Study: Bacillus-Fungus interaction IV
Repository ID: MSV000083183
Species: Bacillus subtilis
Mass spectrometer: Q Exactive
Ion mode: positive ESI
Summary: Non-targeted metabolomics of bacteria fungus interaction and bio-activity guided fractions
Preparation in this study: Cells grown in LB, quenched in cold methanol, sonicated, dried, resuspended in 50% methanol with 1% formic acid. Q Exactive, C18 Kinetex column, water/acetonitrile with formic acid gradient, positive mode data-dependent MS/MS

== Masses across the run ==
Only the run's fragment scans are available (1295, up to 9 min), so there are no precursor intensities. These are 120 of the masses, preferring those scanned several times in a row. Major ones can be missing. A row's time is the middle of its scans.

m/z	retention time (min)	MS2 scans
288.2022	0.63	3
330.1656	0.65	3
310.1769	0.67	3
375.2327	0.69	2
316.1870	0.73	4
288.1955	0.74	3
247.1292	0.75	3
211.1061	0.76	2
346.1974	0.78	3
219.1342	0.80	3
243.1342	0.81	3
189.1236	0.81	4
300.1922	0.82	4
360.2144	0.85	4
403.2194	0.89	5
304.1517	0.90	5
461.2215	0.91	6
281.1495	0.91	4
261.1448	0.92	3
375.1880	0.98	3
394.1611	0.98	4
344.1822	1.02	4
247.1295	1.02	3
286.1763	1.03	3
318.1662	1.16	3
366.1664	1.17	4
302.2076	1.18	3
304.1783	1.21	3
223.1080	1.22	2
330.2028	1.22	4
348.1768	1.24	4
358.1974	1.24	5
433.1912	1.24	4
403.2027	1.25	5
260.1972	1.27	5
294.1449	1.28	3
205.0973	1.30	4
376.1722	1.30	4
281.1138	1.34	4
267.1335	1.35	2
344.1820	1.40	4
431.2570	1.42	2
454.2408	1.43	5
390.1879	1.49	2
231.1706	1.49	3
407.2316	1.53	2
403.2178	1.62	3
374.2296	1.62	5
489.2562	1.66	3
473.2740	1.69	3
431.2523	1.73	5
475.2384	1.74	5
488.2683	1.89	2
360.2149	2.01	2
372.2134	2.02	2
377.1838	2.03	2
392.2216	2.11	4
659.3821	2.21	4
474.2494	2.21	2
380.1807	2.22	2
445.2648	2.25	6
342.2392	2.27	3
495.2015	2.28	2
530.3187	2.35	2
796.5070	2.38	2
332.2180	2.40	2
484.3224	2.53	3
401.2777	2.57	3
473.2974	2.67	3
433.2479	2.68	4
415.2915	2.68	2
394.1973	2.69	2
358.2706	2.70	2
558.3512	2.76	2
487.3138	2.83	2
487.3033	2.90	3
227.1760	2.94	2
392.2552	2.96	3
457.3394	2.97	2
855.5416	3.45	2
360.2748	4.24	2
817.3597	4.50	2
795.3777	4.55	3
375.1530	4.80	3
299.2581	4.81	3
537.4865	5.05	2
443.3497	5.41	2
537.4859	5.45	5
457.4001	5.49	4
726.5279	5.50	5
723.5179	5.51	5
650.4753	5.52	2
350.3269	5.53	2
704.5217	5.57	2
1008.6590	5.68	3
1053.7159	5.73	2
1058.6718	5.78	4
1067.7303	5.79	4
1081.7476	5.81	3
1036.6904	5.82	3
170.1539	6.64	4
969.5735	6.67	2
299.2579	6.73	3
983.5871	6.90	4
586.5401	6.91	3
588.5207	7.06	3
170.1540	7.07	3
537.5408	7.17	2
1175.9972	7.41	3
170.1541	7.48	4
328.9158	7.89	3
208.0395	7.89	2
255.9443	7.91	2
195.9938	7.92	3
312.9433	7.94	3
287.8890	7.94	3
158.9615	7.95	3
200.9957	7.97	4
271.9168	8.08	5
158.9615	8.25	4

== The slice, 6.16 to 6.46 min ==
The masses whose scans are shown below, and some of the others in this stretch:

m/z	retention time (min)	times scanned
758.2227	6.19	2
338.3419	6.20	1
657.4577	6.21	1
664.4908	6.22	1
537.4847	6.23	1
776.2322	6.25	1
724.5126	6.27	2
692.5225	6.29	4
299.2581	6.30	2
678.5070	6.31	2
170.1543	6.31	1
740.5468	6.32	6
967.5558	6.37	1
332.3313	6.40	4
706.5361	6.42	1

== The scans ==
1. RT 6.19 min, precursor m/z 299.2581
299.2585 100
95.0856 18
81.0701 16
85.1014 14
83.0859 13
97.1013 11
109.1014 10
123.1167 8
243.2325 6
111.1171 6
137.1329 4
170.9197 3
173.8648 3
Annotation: Composition C18H35O3+; not identified further. May be an in-source fragment. Estimated probability 1.00.
Peaks: 299.2585 = precursor; 243.2325 = C15H31O2+; 137.1329 = C10H17+; 123.1167 = C9H15+; 111.1171 = C8H15+; 109.1014 = C8H13+; 97.1013 = C7H13+; 95.0856 = C7H11+; 85.1014 = C6H13+; 83.0859 = C6H11+; 81.0701 = C6H9+

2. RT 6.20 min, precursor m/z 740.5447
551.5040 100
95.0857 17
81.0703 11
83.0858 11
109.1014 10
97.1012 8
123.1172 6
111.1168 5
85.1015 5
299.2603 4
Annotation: phosphatidylglycerol (or its isomer BMP); PG 32:0; C38H75O10P; [M+NH4]+.
Peaks: 551.5040 = C35H67O4+; 123.1172 = C9H15+; 111.1168 = C8H15+; 109.1014 = C8H13+; 97.1012 = C7H13+; 95.0857 = C7H11+; 85.1015 = C6H13+; 83.0858 = C6H11+; 81.0703 = C6H9+

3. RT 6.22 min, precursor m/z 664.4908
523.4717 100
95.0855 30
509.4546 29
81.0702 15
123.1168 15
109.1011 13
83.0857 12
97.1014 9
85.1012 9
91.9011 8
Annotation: Level 3: PE 30:0 | C35H70NO8P | [M+H]+.
Peaks: 523.4717 = C33H63O4+; 509.4546 = C32H61O4+; 123.1168 = C9H15+; 109.1011 = C8H13+; 97.1014 = C7H13+; 95.0855 = C7H11+; 85.1012 = C6H13+; 83.0857 = C6H11+; 81.0702 = C6H9+

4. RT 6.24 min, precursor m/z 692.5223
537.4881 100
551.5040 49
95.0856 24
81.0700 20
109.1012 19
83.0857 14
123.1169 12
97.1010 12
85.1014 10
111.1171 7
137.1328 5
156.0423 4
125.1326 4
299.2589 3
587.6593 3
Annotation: Fragments are those of a phosphatidylethanolamine. Mass fits PE 32:0, C37H74NO8P, as [M+H]+.
Peaks: 551.5040 = C35H67O4+; 537.4881 = C34H65O4+; 156.0423 = C3H11NO4P+; 137.1328 = C10H17+; 123.1169 = C9H15+; 111.1171 = C8H15+; 109.1012 = C8H13+; 97.1010 = C7H13+; 95.0856 = C7H11+; 85.1014 = C6H13+; 83.0857 = C6H11+; 81.0700 = C6H9+

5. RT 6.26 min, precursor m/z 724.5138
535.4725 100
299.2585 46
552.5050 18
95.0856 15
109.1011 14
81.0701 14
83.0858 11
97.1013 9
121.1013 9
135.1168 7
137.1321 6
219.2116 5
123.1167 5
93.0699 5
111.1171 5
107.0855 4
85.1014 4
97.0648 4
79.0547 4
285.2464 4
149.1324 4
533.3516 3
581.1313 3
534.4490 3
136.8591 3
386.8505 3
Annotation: Level 3: PG 31:1 | C37H71O10P | [M+NH4]+.
Peaks: 535.4725 = C34H63O4+; 299.2585 = C18H35O3+; 219.2116 = C16H27+; 137.1321 = C10H17+; 135.1168 = C10H15+; 123.1167 = C9H15+; 121.1013 = C9H13+; 111.1171 = C8H15+; 109.1011 = C8H13+; 107.0855 = C8H11+; 97.1013 = C7H13+; 97.0648 = C6H9O+; 95.0856 = C7H11+; 93.0699 = C7H9+; 85.1014 = C6H13+; 83.0858 = C6H11+; 81.0701 = C6H9+; 79.0547 = C6H7+

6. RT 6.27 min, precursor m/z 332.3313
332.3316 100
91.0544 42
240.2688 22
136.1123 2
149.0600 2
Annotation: Composition C23H42N+; not identified further. Estimated probability 1.00.
Peaks: 332.3316 = precursor; 240.2688 = C16H34N+; 136.1123 = C9H14N+; 91.0544 = C7H7+

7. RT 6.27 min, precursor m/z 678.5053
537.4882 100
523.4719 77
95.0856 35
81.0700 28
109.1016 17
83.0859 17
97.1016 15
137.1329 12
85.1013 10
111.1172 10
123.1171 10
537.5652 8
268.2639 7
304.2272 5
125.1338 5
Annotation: Fragments are those of a phosphatidylethanolamine. Mass fits PE 31:0, C36H72NO8P, as [M+H]+.
Peaks: 537.4882 = C34H65O4+; 523.4719 = C33H63O4+; 304.2272 = C19H30NO2+; 268.2639 = C17H34NO+; 137.1329 = C10H17+; 123.1171 = C9H15+; 111.1172 = C8H15+; 109.1016 = C8H13+; 97.1016 = C7H13+; 95.0856 = C7H11+; 85.1013 = C6H13+; 83.0859 = C6H11+; 81.0700 = C6H9+

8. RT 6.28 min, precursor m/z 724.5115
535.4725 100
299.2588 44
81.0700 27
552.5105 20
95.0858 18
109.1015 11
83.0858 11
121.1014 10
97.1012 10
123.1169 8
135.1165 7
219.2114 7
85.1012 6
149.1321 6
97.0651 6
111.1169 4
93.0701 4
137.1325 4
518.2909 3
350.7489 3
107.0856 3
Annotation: PG 31:1, C37H71O10P, [M+NH4]+; phosphatidylglycerol (or its isomer BMP) by its class-specific fragments.
Peaks: 535.4725 = C34H63O4+; 299.2588 = C18H35O3+; 219.2114 = C16H27+; 149.1321 = C11H17+; 137.1325 = C10H17+; 135.1165 = C10H15+; 123.1169 = C9H15+; 121.1014 = C9H13+; 111.1169 = C8H15+; 109.1015 = C8H13+; 97.1012 = C7H13+; 97.0651 = C6H9O+; 95.0858 = C7H11+; 93.0701 = C7H9+; 85.1012 = C6H13+; 83.0858 = C6H11+; 81.0700 = C6H9+

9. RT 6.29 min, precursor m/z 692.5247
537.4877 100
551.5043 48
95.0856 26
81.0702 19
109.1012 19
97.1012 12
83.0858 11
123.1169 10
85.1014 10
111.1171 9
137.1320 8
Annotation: PE 32:0, C37H74NO8P, [M+H]+; phosphatidylethanolamine by its class-specific fragments. Only the total of carbons and double bonds is known.
Peaks: 551.5043 = C35H67O4+; 537.4877 = C34H65O4+; 137.1320 = C10H17+; 123.1169 = C9H15+; 111.1171 = C8H15+; 109.1012 = C8H13+; 97.1012 = C7H13+; 95.0856 = C7H11+; 85.1014 = C6H13+; 83.0858 = C6H11+; 81.0702 = C6H9+

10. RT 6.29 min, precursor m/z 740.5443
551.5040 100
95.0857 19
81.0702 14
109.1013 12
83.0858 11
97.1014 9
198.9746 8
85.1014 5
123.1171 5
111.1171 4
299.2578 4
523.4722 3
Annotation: Fragments are those of a phosphatidylglycerol (or its isomer BMP). Mass fits PG 32:0, C38H75O10P, as [M+NH4]+.
Peaks: 551.5040 = C35H67O4+; 299.2578 = C18H35O3+; 123.1171 = C9H15+; 111.1171 = C8H15+; 109.1013 = C8H13+; 97.1014 = C7H13+; 95.0857 = C7H11+; 85.1014 = C6H13+; 83.0858 = C6H11+; 81.0702 = C6H9+

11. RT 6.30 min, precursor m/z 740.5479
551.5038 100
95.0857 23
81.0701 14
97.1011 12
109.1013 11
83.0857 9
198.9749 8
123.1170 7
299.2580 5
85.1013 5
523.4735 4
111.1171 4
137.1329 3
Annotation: Level 3: PG 32:0 | C38H75O10P | [M+NH4]+.
Peaks: 551.5038 = C35H67O4+; 299.2580 = C18H35O3+; 123.1170 = C9H15+; 109.1013 = C8H13+; 97.1011 = C7H13+; 95.0857 = C7H11+; 85.1013 = C6H13+; 83.0857 = C6H11+; 81.0701 = C6H9+

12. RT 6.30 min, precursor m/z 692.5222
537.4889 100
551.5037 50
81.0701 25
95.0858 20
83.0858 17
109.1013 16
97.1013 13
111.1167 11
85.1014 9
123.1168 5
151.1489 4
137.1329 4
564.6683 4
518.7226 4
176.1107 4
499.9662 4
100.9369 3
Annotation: phosphatidylethanolamine; PE 32:0; C37H74NO8P; [M+H]+.
Peaks: 551.5037 = C35H67O4+; 537.4889 = C34H65O4+; 151.1489 = C11H19+; 137.1329 = C10H17+; 123.1168 = C9H15+; 111.1167 = C8H15+; 109.1013 = C8H13+; 97.1013 = C7H13+; 95.0858 = C7H11+; 85.1014 = C6H13+; 83.0858 = C6H11+; 81.0701 = C6H9+

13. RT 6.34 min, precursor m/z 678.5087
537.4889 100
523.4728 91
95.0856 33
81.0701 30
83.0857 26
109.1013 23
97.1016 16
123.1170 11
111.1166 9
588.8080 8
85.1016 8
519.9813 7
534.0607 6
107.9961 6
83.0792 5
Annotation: Fragments are those of a phosphatidylethanolamine. Mass fits PE 31:0, C36H72NO8P, as [M+H]+.
Peaks: 537.4889 = C34H65O4+; 523.4728 = C33H63O4+; 123.1170 = C9H15+; 111.1166 = C8H15+; 109.1013 = C8H13+; 97.1016 = C7H13+; 95.0856 = C7H11+; 85.1016 = C6H13+; 83.0857 = C6H11+; 81.0701 = C6H9+

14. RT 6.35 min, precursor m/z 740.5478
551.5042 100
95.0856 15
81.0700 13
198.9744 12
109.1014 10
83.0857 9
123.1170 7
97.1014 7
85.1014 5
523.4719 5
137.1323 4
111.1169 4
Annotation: PG 32:0, C38H75O10P, [M+NH4]+; phosphatidylglycerol (or its isomer BMP) by its class-specific fragments.
Peaks: 551.5042 = C35H67O4+; 523.4719 = C33H63O4+; 137.1323 = C10H17+; 123.1170 = C9H15+; 111.1169 = C8H15+; 109.1014 = C8H13+; 97.1014 = C7H13+; 95.0856 = C7H11+; 85.1014 = C6H13+; 83.0857 = C6H11+; 81.0700 = C6H9+

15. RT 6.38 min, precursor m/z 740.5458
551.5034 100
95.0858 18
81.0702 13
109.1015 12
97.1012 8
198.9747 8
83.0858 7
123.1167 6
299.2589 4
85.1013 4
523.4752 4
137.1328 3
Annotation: PG 32:0, C38H75O10P, [M+NH4]+; phosphatidylglycerol (or its isomer BMP) by its class-specific fragments.
Peaks: 551.5034 = C35H67O4+; 299.2589 = C18H35O3+; 123.1167 = C9H15+; 109.1015 = C8H13+; 97.1012 = C7H13+; 95.0858 = C7H11+; 83.0858 = C6H11+; 81.0702 = C6H9+

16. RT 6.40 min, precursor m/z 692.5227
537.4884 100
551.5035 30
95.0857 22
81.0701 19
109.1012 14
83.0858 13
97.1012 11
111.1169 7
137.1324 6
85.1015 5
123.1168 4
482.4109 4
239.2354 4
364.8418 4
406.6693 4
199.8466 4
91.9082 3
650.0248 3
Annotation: Level 3: PE 32:0 | C37H74NO8P | [M+H]+.
Peaks: 551.5035 = C35H67O4+; 537.4884 = C34H65O4+; 137.1324 = C10H17+; 123.1168 = C9H15+; 111.1169 = C8H15+; 109.1012 = C8H13+; 97.1012 = C7H13+; 95.0857 = C7H11+; 85.1015 = C6H13+; 83.0858 = C6H11+; 81.0701 = C6H9+

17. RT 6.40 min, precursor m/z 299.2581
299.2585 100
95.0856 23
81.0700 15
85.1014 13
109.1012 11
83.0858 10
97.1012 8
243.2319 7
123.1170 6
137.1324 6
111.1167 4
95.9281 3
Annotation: Composition C18H35O3+; not identified further. Estimated probability 1.00.
Peaks: 299.2585 = precursor; 243.2319 = C15H31O2+; 137.1324 = C10H17+; 123.1170 = C9H15+; 111.1167 = C8H15+; 109.1012 = C8H13+; 97.1012 = C7H13+; 95.0856 = C7H11+; 85.1014 = C6H13+; 83.0858 = C6H11+; 81.0700 = C6H9+

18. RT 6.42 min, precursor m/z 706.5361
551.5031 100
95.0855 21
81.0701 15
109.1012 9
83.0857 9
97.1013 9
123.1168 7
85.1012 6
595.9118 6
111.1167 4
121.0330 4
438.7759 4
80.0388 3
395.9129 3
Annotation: Composition C38H77NO8P+; not identified further. Estimated probability 1.00.
Peaks: 551.5031 = C35H67O4+; 123.1168 = C9H15+; 111.1167 = C8H15+; 109.1012 = C8H13+; 97.1013 = C7H13+; 95.0855 = C7H11+; 85.1012 = C6H13+; 83.0857 = C6H11+; 81.0701 = C6H9+

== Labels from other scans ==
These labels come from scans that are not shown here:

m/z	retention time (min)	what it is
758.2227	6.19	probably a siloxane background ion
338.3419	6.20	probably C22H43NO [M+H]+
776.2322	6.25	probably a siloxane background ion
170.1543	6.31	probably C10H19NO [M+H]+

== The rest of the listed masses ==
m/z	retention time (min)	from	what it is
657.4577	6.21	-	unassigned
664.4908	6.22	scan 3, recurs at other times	PE 30:0, C35H70NO8P [M+H]+ (perhaps background, or a peak's tail)
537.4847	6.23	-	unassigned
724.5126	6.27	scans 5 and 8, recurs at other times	PG 31:1 or its isomer BMP, C37H71O10P [M+NH4]+ (perhaps background, or a peak's tail)
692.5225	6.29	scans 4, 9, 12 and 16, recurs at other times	PE 32:0, C37H74NO8P [M+H]+ (perhaps background, or a peak's tail)
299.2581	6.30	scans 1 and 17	C18H35O3+
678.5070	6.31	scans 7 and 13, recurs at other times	PE 31:0, C36H72NO8P [M+H]+ (perhaps background, or a peak's tail)
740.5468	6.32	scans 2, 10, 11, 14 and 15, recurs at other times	PG 32:0 or its isomer BMP, C38H75O10P [M+NH4]+ (perhaps background, or a peak's tail)
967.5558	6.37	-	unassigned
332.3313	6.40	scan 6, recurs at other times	C23H42N+ (perhaps background, or a peak's tail)
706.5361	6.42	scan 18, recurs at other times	C38H77NO8P+ (perhaps background, or a peak's tail)